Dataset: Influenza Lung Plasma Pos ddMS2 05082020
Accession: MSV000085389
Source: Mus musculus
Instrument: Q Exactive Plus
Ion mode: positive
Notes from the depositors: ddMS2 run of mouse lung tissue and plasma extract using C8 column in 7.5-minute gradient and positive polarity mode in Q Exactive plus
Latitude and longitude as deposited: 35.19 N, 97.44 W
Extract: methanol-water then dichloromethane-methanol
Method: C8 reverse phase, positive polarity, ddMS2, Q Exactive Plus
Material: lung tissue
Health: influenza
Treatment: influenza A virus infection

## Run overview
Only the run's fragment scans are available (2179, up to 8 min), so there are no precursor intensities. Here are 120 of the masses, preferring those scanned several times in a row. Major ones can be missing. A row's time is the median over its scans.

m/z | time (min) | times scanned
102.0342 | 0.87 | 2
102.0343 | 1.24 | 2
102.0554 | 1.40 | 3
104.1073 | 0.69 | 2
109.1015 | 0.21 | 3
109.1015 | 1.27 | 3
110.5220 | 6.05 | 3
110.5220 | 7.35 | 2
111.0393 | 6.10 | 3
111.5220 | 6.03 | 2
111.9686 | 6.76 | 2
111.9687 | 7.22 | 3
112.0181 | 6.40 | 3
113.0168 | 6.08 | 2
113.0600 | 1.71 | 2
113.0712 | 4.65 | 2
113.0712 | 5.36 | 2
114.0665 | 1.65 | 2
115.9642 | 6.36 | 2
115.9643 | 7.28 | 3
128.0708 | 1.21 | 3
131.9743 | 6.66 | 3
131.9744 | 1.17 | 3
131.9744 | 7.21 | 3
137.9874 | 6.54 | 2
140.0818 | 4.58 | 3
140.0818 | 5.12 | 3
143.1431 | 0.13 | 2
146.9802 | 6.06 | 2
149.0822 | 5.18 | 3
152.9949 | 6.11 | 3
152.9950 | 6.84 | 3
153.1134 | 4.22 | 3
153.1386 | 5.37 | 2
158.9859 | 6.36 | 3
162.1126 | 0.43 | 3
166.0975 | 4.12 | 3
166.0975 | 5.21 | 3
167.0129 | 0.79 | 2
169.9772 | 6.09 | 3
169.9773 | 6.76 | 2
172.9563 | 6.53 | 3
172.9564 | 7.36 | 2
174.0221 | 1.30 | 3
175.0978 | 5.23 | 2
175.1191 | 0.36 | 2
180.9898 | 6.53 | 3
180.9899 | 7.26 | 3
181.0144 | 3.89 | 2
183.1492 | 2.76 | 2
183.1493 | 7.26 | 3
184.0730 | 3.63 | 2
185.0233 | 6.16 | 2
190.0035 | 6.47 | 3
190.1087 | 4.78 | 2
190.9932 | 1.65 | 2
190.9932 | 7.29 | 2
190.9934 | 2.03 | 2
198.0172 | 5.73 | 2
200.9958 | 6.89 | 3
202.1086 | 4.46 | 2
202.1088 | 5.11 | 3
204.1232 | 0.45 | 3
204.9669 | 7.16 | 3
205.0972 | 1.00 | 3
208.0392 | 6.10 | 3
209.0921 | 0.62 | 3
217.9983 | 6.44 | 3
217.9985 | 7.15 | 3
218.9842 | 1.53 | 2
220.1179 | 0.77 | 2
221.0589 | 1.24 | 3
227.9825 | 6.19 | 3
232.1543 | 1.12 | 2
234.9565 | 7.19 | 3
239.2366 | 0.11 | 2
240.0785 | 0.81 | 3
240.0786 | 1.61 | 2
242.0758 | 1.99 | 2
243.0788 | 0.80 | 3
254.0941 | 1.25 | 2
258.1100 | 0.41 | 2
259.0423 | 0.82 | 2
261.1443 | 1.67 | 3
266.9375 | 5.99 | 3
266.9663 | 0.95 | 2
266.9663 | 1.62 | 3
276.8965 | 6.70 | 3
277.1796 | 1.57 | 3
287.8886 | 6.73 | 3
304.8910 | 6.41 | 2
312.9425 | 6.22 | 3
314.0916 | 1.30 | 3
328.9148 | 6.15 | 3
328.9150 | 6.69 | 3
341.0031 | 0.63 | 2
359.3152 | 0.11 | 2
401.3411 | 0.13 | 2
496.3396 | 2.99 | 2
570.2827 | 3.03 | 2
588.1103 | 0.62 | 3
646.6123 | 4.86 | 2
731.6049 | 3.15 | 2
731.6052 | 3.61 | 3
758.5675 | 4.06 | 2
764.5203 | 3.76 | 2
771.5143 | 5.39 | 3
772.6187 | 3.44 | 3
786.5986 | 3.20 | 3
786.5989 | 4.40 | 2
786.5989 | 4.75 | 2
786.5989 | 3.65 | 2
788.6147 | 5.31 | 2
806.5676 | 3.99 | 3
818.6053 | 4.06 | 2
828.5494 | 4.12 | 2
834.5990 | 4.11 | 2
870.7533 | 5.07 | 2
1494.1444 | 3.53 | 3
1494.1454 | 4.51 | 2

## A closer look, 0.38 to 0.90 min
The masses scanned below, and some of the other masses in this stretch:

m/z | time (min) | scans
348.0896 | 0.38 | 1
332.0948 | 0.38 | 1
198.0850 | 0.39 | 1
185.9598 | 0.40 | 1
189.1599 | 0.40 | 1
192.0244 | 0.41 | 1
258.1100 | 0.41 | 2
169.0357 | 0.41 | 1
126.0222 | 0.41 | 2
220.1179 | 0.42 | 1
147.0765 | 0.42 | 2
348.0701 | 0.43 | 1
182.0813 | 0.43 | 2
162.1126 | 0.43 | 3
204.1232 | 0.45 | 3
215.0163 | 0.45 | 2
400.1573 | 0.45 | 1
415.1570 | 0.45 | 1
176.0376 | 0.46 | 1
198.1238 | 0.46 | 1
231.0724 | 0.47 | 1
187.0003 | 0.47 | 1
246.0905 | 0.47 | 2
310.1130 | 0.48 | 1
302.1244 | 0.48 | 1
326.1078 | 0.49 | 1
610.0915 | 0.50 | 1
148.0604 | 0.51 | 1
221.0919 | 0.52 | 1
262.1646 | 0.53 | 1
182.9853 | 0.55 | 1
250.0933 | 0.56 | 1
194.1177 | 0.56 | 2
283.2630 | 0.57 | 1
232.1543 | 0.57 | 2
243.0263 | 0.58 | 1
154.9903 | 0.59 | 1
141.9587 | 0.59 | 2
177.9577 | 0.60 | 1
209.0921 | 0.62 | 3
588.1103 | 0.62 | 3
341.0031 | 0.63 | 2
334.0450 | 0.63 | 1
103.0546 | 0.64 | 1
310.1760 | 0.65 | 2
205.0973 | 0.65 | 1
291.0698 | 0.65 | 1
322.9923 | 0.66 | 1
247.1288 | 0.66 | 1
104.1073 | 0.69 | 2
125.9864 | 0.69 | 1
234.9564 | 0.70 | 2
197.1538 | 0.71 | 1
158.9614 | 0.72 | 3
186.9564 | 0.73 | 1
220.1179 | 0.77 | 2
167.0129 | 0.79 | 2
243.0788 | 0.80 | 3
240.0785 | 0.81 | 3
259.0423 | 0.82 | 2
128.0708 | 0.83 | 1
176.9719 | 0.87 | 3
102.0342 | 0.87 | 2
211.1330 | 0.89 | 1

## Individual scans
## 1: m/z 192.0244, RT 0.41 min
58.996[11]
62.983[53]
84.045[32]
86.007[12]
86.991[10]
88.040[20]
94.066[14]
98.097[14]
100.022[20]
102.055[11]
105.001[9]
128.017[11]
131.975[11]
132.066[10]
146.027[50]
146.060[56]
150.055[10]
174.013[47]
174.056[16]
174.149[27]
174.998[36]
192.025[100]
Mass differences fit NH3 to 174.998, C5H7NO3 to 62.983.

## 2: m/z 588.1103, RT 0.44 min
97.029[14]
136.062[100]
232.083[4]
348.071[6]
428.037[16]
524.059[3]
[M+H]+ of C17H27N5O14P2; probably CCOC1OC(COP(=O)(O)OP(=O)(O)OCC2OC(n3cnc4c(N)ncnc43)C(O)C2O)C(O)C1O or a near isomer. (p = 0.70). Likely class: Purine nucleotides.
Peaks:
97.029 = C5H5O2+

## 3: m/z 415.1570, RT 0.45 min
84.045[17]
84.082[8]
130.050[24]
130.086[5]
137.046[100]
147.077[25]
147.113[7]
Candidate ion formulas, none certain: C15H23N6O8+ 0.54. If right, neutral C15H22N6O8, [M+H]+. Assuming C15H23N6O8+: fragments: 147.113 C6H15N2O2+, 147.077 C5H11N2O3+, 137.046 C5H5N4O+, 130.086 C6H12NO2+, 130.050 C5H8NO3+, 84.082 C5H10N+, 84.045 C4H6NO+.

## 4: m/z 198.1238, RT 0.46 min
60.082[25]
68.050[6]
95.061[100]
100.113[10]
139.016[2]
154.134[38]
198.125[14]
[M+H]+ of C9H15N3O2, probably Hercynine, C[N+](C)(C)C(Cc1cnc[nH]1)C(=O)[O-]. (p = 0.70).
Peaks:
198.125 = precursor
154.134 = C8H16N3+ (loss of CO2)
100.113 = C6H14N+ (loss of C3H2N2O2)
95.061 = C5H7N2+
68.050 = C4H6N+
60.082 = C3H10N+ protonated trimethylamine
Possible structures for C9H15N3O2 [M+H]+ (probability):
Hercynine, C[N+](C)(C)C(Cc1cnc[nH]1)C(=O)[O-]: 0.70
none of these: 0.30

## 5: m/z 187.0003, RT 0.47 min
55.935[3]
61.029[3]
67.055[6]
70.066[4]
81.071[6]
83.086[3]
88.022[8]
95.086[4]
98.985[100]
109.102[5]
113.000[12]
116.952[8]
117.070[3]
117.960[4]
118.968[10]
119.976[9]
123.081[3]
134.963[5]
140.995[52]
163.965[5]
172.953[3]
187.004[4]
[M+H]+ of C3H7O7P; best candidate, uncertain: 3-phosphoglyceric acid, O=C(O)C(O)COP(=O)(O)O. (p = 0.57). Likely class: Organooxygen compounds.
Peaks:
140.995 = C2H6O5P+ (loss of CH2O2)
113.000 = CH6O4P+ (loss of C2H2O3)
98.985 = H4O4P+ (loss of C3H4O3)
Possible structures for C3H7O7P [M+H]+ (probability):
3-phosphoglyceric acid, O=C(O)C(O)COP(=O)(O)O: 0.57
2-phosphoglyceric acid, O=C(O)C(CO)OP(=O)(O)O: 0.15
none of these: 0.28

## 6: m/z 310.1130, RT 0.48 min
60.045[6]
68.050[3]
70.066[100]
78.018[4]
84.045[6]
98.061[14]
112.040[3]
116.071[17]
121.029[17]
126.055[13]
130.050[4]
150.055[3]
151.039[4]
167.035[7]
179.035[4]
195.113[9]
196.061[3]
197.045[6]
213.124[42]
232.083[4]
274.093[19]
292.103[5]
[M+H]+ of C11H19NO9; probably N-acetylneuraminate, CC(=O)NC1C(O)CC(O)(C(=O)O)OC1C(O)C(O)CO or a near isomer. (p = 0.74).
Peaks:
292.103 = C11H18NO8+ (loss of H2O)
274.093 = C11H16NO7+ (loss of 2 H2O)
197.045 = C9H9O5+
167.035 = C8H7O4+
151.039 = C8H7O3+
130.050 = C5H8NO3+
126.055 = C6H8NO2+
121.029 = C7H5O2+
116.071 = C5H10NO2+
98.061 = C5H8NO+
84.045 = C4H6NO+
70.066 = C4H8N+
60.045 = C2H6NO+

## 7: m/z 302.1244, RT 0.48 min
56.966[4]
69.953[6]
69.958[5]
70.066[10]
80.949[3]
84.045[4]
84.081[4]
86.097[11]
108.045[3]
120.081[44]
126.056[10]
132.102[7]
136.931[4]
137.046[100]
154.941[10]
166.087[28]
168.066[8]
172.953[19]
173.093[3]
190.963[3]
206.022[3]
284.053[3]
Candidate ion formulas, none certain: C14H24NO2S2+ 0.30. Fragments with one fitting formula: 126.056 C6H8NO2+, 120.081 C8H10N+, 86.097 C5H12N+, 70.066 C4H8N+.

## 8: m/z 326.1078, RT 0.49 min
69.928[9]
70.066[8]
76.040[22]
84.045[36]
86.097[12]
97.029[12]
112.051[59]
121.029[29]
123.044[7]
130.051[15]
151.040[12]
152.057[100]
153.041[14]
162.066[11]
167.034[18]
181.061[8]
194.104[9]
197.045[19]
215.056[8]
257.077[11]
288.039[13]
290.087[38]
[M+H]+ of C11H19NO10; best candidate, uncertain: N-Glycolylneuraminic acid, O=C(CO)NC1C(O)CC(O)(C(=O)O)OC1C(O)C(O)CO. (p = 0.64).
Peaks:
215.056 = C9H11O6+
197.045 = C9H9O5+
194.104 = C7H16NO5+
167.034 = C8H7O4+
153.041 = C4H9O6+
152.057 = C4H10NO5+
151.040 = C8H7O3+
130.051 = C5H8NO3+
123.044 = C7H7O2+
121.029 = C7H5O2+
97.029 = C5H5O2+
86.097 = C5H12N+
84.045 = C4H6NO+
76.040 = C2H6NO2+
70.066 = C4H8N+
Possible structures for C11H19NO10 [M+H]+ (probability):
N-Glycolylneuraminic acid, O=C(CO)NC1C(O)CC(O)(C(=O)O)OC1C(O)C(O)CO: 0.64
O=C(CO)NC1C(O)CC(O)(C(=O)O)OC(C(O)CO)C1O: 0.04
O=C(CO)NC1(O)C(O)CC(C(=O)O)OC1C(O)C(O)CO: 0.04
none of these: 0.28

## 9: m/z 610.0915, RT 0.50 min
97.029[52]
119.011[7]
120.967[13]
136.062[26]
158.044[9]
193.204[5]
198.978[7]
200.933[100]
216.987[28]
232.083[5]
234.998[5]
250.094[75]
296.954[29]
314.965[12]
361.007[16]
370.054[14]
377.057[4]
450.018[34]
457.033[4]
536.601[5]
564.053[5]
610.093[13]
Ion formula C17H27N5NaO14P2+; adduct and structure open. (p = 0.99). Likely class: Purine nucleotides.
Peaks:
610.093 = precursor
564.053 = C15H21N5NaO13P2+ (loss of C2H6O)
198.978 = C5H5NaO5P+
119.011 = C5H4NaO2+
97.029 = C5H5O2+

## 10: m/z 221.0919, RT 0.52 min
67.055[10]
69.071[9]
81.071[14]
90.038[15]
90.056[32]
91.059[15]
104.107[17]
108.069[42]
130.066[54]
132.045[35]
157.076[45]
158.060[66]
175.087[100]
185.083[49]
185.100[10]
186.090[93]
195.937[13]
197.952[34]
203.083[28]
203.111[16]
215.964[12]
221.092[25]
Tentative composition C11H13N2O3+. (p = 0.69).
Peaks:
221.092 = precursor
203.083 = C11H11N2O2+ (loss of H2O)
175.087 = C10H11N2O+ (loss of CH2O2)
158.060 = C10H8NO+ (loss of CH5NO2)
157.076 = C10H9N2+ (loss of CH2O2 + H2O)
132.045 = C8H6NO+ (loss of C3H7NO2)
130.066 = C9H8N+ (loss of C2H5NO3)
108.069 = C6H8N2+•
90.056 = C3H8NO2+
81.071 = C6H9+
69.071 = C5H9+
67.055 = C5H7+
Possible structures for C11H12N2O3 [M+H]+ (probability):
Oxindolylalanine, NC(CC1C(=O)Nc2ccccc21)C(=O)O: 0.30
2-amino-3-(3-hydroxyindol-3-yl)propanoic acid, NC(CC1(O)C=Nc2ccccc21)C(=O)O: 0.04
none of these: 0.66

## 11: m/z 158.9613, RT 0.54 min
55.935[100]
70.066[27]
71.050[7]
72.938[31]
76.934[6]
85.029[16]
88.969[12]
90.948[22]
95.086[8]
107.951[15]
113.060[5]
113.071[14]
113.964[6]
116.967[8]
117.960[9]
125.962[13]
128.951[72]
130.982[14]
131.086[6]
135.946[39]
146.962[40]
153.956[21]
Reads as salt cluster ion. (p = 0.80)

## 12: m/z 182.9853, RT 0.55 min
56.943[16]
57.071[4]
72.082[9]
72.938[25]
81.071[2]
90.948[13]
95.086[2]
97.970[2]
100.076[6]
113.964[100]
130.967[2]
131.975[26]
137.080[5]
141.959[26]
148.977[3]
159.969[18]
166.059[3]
Reads as inorganic or metal-containing ion. (p = 0.80)

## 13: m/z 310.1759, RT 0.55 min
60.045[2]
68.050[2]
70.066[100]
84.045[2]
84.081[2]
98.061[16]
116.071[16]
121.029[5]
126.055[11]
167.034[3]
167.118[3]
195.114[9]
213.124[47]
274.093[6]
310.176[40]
[M+H]+ of C15H23N3O4; probably Pro-Pro-Pro, O=C(O)C1CCCN1C(=O)C1CCCN1C(=O)C1CCCN1 or a near isomer. (p = 0.78). Likely class: Polypeptides.
Peaks:
310.176 = precursor
213.124 = C10H17N2O3+ (loss of C5H7NO)
195.114 = C10H15N2O2+
126.055 = C6H8NO2+
121.029 = C7H5O2+
116.071 = C5H10NO2+
98.061 = C5H8NO+
70.066 = C4H8N+

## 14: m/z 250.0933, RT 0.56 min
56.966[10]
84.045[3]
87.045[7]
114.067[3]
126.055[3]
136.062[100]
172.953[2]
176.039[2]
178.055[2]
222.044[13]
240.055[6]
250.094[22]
Tentative composition C10H12N5O3+. This ion alone may not settle the call. (p = 0.88).
Peaks:
250.094 = precursor
136.062 = C5H6N5+
87.045 = C4H7O2+

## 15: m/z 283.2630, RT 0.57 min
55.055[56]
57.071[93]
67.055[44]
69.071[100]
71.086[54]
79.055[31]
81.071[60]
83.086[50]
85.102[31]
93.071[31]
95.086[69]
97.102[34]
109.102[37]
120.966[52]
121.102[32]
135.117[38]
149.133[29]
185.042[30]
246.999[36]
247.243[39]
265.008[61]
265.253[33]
Mass differences fit 2 H2O to 247.243. Fragments with one fitting formula: 109.102 C8H13+, 97.102 C7H13+, 95.086 C7H11+, 85.102 C6H13+, 83.086 C6H11+, 81.071 C6H9+, 79.055 C6H7+, 71.086 C5H11+, 69.071 C5H9+, 67.055 C5H7+, 57.071 C4H9+, 55.055 C4H7+.

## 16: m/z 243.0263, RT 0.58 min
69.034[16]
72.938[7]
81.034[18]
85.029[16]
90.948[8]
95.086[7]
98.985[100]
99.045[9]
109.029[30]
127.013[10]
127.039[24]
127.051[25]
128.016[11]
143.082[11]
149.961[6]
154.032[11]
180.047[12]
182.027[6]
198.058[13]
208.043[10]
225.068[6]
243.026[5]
Tentatively Glucose 6-phosphate, O=P(O)(O)OCC1OC(O)C(O)C(O)C1O or a related isomer (C6H13O9P, [M+H-H2O]+). (p = 0.50). Likely class: Organooxygen compounds.
Peaks:
243.026 = precursor
127.039 = C6H7O3+
109.029 = C6H5O2+
99.045 = C5H7O2+
98.985 = H4O4P+
85.029 = C4H5O2+
81.034 = C5H5O+
69.034 = C4H5O+
Possible structures (probability):
Glucose 6-phosphate, O=P(O)(O)OCC1OC(O)C(O)C(O)C1O as [M+H-H2O]+: 0.13
O=P1(O)OCC2OC(O)C(O)C(O)C2O1 as [M+H]+: 0.05
none of these: 0.82

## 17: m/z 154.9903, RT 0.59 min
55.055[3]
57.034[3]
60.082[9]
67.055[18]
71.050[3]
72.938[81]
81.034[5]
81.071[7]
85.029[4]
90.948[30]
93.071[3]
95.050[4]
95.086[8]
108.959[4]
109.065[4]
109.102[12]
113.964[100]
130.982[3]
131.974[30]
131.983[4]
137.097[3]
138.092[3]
Reads as inorganic or metal-containing ion. (p = 0.80)

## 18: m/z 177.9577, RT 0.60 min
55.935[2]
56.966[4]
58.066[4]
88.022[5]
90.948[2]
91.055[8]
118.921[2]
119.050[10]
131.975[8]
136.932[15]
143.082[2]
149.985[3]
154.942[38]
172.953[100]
Reads as inorganic or metal-containing ion. (p = 0.80)

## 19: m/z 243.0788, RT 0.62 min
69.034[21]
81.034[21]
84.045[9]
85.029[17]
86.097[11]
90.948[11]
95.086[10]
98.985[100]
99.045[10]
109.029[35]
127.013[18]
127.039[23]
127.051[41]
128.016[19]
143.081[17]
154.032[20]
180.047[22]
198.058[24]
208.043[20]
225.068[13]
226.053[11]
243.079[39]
Likely iron adduct ion: FeC9H19N2O2+. This scan alone may not settle the call. (p = 0.84)

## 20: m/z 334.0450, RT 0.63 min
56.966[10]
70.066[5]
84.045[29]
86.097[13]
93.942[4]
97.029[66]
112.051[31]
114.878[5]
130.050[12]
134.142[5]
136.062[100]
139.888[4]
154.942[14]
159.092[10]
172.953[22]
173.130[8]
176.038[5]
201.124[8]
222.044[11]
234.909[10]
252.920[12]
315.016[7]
Fragments with one fitting formula: 130.050 C5H8NO3+, 112.051 C4H6N3O+, 97.029 C5H5O2+, 86.097 C5H12N+, 84.045 C4H6NO+, 70.066 C4H8N+.

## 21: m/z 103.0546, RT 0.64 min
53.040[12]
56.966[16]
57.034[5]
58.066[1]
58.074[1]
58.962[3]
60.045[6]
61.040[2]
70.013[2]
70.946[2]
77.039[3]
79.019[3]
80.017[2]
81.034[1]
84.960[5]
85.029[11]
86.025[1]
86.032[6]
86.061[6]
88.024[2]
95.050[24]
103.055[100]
Ion formula C8H7+; adduct and structure open. This scan alone may not settle the call.

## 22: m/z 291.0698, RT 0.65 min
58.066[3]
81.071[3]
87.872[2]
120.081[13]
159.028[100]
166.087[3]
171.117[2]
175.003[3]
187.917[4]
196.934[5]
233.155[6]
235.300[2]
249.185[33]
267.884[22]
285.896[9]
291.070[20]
[M+Na]+ of C10H12N4O5, probably Inosine, O=c1nc[nH]c2c1ncn2C1OC(CO)C(O)C1O. (p = 0.77).
Peaks:
291.070 = precursor
159.028 = C5H4N4NaO+
120.081 = C8H10N+
Possible structures for C10H12N4O5 [M+Na]+ (probability):
Inosine, O=c1nc[nH]c2c1ncn2C1OC(CO)C(O)C1O: 0.77
Allopurinol riboside, OCC1OC(n2ncc3c(O)ncnc32)C(O)C1O: 0.04
none of these: 0.19

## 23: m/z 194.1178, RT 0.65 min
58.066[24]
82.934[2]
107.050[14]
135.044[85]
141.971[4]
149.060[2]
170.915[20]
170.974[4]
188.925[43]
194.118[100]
Tentatively (4-carboxyphenyl)methyl-trimethylazanium, C[N+](C)(C)Cc1ccc(C(=O)O)cc1 or a related isomer (C11H16NO2, [M]+). (p = 0.51).
Peaks:
194.118 = precursor
135.044 = C8H7O2+ (loss of C3H9N)
107.050 = C7H7O+ (loss of C4H9NO)
58.066 = C3H8N+
Possible structures for C11H16NO2 [M]+ (probability):
(4-carboxyphenyl)methyl-trimethylazanium, C[N+](C)(C)Cc1ccc(C(=O)O)cc1: 0.46
(3-carboxyphenyl)methyl-trimethylazanium, C[N+](C)(C)Cc1cccc(C(=O)O)c1: 0.03
none of these: 0.51

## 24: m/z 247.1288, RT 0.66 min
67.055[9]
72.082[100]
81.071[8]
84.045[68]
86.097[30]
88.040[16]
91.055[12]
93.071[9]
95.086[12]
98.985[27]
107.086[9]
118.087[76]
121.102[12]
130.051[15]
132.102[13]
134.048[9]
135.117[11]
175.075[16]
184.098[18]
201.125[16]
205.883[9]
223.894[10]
[M+H]+ of C10H18N2O5; best candidate, uncertain: gamma-glutamylvaline, CC(C)C(NC(=O)CCC(N)C(=O)O)C(=O)O. (p = 0.51). Likely class: Carboxylic acids and derivatives.
Peaks:
201.125 = C9H17N2O3+ (loss of CH2O2)
184.098 = C9H14NO3+ (loss of CH5NO2)
132.102 = C6H14NO2+
130.051 = C5H8NO3+
121.102 = C9H13+
118.087 = C5H12NO2+
107.086 = C8H11+
95.086 = C7H11+
93.071 = C7H9+
91.055 = C7H7+
88.040 = C3H6NO2+
86.097 = C5H12N+
84.045 = C4H6NO+
81.071 = C6H9+
72.082 = C4H10N+
67.055 = C5H7+
Possible structures for C10H18N2O5 [M+H]+ (probability):
gamma-glutamylvaline, CC(C)C(NC(=O)CCC(N)C(=O)O)C(=O)O: 0.51
2-amino-5-[[(1S)-1-carboxybutyl]amino]-5-oxopentanoic acid, CCCC(NC(=O)CCC(N)C(=O)O)C(=O)O: 0.05
H-glu-val-oh, CC(C)C(NC(=O)C(N)CCC(=O)O)C(=O)O: 0.03
none of these: 0.41

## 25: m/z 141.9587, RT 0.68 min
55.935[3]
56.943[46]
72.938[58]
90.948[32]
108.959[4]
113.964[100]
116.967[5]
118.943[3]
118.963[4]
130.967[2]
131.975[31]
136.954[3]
Reads as inorganic or metal-containing ion. (p = 0.80)

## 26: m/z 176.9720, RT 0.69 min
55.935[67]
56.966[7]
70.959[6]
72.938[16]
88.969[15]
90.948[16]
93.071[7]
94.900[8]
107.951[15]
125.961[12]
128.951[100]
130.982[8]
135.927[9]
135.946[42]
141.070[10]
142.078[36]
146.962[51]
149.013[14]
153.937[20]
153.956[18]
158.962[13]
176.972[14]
Reads as inorganic or metal-containing ion. (p = 0.80)

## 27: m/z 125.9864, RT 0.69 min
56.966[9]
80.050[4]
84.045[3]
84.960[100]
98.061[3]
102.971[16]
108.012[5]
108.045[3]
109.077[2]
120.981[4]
Likely calcium adduct ion: CaC3H4NO2+. (p = 0.65)

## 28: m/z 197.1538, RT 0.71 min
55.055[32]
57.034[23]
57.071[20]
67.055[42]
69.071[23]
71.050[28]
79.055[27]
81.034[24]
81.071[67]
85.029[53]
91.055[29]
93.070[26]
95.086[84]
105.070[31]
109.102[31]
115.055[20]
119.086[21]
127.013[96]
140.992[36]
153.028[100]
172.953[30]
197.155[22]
Ion formula C12H21O2+; adduct and structure open. (p = 0.94).
Peaks:
197.155 = precursor
119.086 = C9H11+
109.102 = C8H13+ (loss of C4H8O2)
105.070 = C8H9+
95.086 = C7H11+
93.070 = C7H9+
91.055 = C7H7+
85.029 = C4H5O2+
81.071 = C6H9+
81.034 = C5H5O+
79.055 = C6H7+
71.050 = C4H7O+
69.071 = C5H9+
67.055 = C5H7+
57.071 = C4H9+
57.034 = C3H5O+
55.055 = C4H7+

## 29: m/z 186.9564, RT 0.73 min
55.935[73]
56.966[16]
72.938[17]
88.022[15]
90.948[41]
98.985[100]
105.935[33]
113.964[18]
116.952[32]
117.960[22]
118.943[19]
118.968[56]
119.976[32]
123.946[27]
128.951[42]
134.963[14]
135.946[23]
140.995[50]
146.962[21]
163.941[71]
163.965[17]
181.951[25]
Reads as inorganic or metal-containing ion. (p = 0.80)

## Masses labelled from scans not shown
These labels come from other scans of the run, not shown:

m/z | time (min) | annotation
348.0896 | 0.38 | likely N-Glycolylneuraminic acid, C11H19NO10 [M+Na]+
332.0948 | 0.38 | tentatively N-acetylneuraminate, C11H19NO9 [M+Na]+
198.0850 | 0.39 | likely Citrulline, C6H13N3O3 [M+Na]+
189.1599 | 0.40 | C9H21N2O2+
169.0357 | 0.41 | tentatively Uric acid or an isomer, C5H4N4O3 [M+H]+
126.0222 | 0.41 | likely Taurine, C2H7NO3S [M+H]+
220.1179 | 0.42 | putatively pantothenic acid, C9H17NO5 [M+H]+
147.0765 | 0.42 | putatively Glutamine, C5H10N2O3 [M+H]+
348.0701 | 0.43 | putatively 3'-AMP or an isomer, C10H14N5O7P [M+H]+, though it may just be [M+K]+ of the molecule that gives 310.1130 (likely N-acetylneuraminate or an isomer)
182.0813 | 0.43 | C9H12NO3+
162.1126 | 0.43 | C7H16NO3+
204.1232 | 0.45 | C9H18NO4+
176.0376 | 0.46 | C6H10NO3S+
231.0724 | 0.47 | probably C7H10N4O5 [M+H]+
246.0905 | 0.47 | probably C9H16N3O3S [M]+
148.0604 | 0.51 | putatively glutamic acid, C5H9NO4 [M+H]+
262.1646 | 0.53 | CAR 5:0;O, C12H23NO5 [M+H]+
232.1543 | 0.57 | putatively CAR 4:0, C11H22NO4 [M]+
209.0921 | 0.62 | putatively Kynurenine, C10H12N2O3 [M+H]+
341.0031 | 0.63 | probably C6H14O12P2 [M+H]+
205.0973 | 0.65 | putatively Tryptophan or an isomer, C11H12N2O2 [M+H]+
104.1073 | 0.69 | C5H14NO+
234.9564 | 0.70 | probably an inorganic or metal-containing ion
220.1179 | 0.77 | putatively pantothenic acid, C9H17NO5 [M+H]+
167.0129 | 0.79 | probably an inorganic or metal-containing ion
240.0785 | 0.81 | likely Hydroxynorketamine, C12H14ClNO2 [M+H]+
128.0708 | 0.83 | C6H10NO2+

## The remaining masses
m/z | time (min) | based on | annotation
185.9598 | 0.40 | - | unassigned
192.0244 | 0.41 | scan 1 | unassigned
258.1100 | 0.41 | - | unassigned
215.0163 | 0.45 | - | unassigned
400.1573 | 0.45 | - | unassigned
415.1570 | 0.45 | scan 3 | unassigned
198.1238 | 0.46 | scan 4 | likely Hercynine, C9H15N3O2 [M+H]+
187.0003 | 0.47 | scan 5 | tentatively 3-phosphoglyceric acid, C3H7O7P [M+H]+
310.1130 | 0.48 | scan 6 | likely N-acetylneuraminate or an isomer, C11H19NO9 [M+H]+
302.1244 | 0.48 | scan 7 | unassigned
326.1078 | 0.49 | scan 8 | tentatively N-Glycolylneuraminic acid, C11H19NO10 [M+H]+
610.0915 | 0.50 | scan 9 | C17H27N5NaO14P2+
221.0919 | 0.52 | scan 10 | tentatively C11H13N2O3+
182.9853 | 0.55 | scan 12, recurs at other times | probably an inorganic or metal-containing ion (perhaps background, or a peak's tail)
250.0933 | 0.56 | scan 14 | tentatively C10H12N5O3+
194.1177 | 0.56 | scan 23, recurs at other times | tentatively (4-carboxyphenyl)methyl-trimethylazanium or an isomer, C11H16NO2 [M]+, usually a lab contaminant (perhaps background, or a peak's tail)
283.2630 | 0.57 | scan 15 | unassigned
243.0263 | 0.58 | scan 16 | tentatively Glucose 6-phosphate or an isomer, C6H13O9P [M+H-H2O]+
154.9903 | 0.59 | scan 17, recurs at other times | probably an inorganic or metal-containing ion (perhaps background, or a peak's tail)
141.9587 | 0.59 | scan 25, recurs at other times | probably an inorganic or metal-containing ion (perhaps background, or a peak's tail)
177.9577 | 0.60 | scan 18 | probably an inorganic or metal-containing ion
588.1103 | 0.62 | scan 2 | likely CCOC1OC(COP(=O)(O)OP(=O)(O)OCC2OC(n3cnc4c(N)ncnc43)C(O)C2O)C(O)C1O or an isomer, C17H27N5O14P2 [M+H]+
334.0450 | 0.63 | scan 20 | unassigned
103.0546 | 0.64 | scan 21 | probably C8H7+
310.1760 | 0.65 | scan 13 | likely Pro-Pro-Pro or an isomer, C15H23N3O4 [M+H]+
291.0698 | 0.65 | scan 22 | likely Inosine, C10H12N4O5 [M+Na]+
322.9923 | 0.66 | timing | probably [M+H-H2O]+ of the molecule that gives 341.0031 (C6H14O12P2)
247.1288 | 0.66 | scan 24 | tentatively gamma-glutamylvaline, C10H18N2O5 [M+H]+
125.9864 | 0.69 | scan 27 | probably a calcium adduct ion
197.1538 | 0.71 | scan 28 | C12H21O2+
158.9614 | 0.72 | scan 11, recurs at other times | probably a salt cluster ion (perhaps background, or a peak's tail)
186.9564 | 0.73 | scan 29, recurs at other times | probably an inorganic or metal-containing ion (perhaps background, or a peak's tail)
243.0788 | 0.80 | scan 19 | probably an iron adduct ion
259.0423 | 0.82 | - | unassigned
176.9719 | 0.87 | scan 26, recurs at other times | probably an inorganic or metal-containing ion (perhaps background, or a peak's tail)
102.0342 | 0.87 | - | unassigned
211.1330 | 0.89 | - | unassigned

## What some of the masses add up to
- At 0.63 min, 2 masses probably come from one molecule, C6H14O12P2: 341.0031 [M+H]+ and 322.9923 [M+H-H2O]+.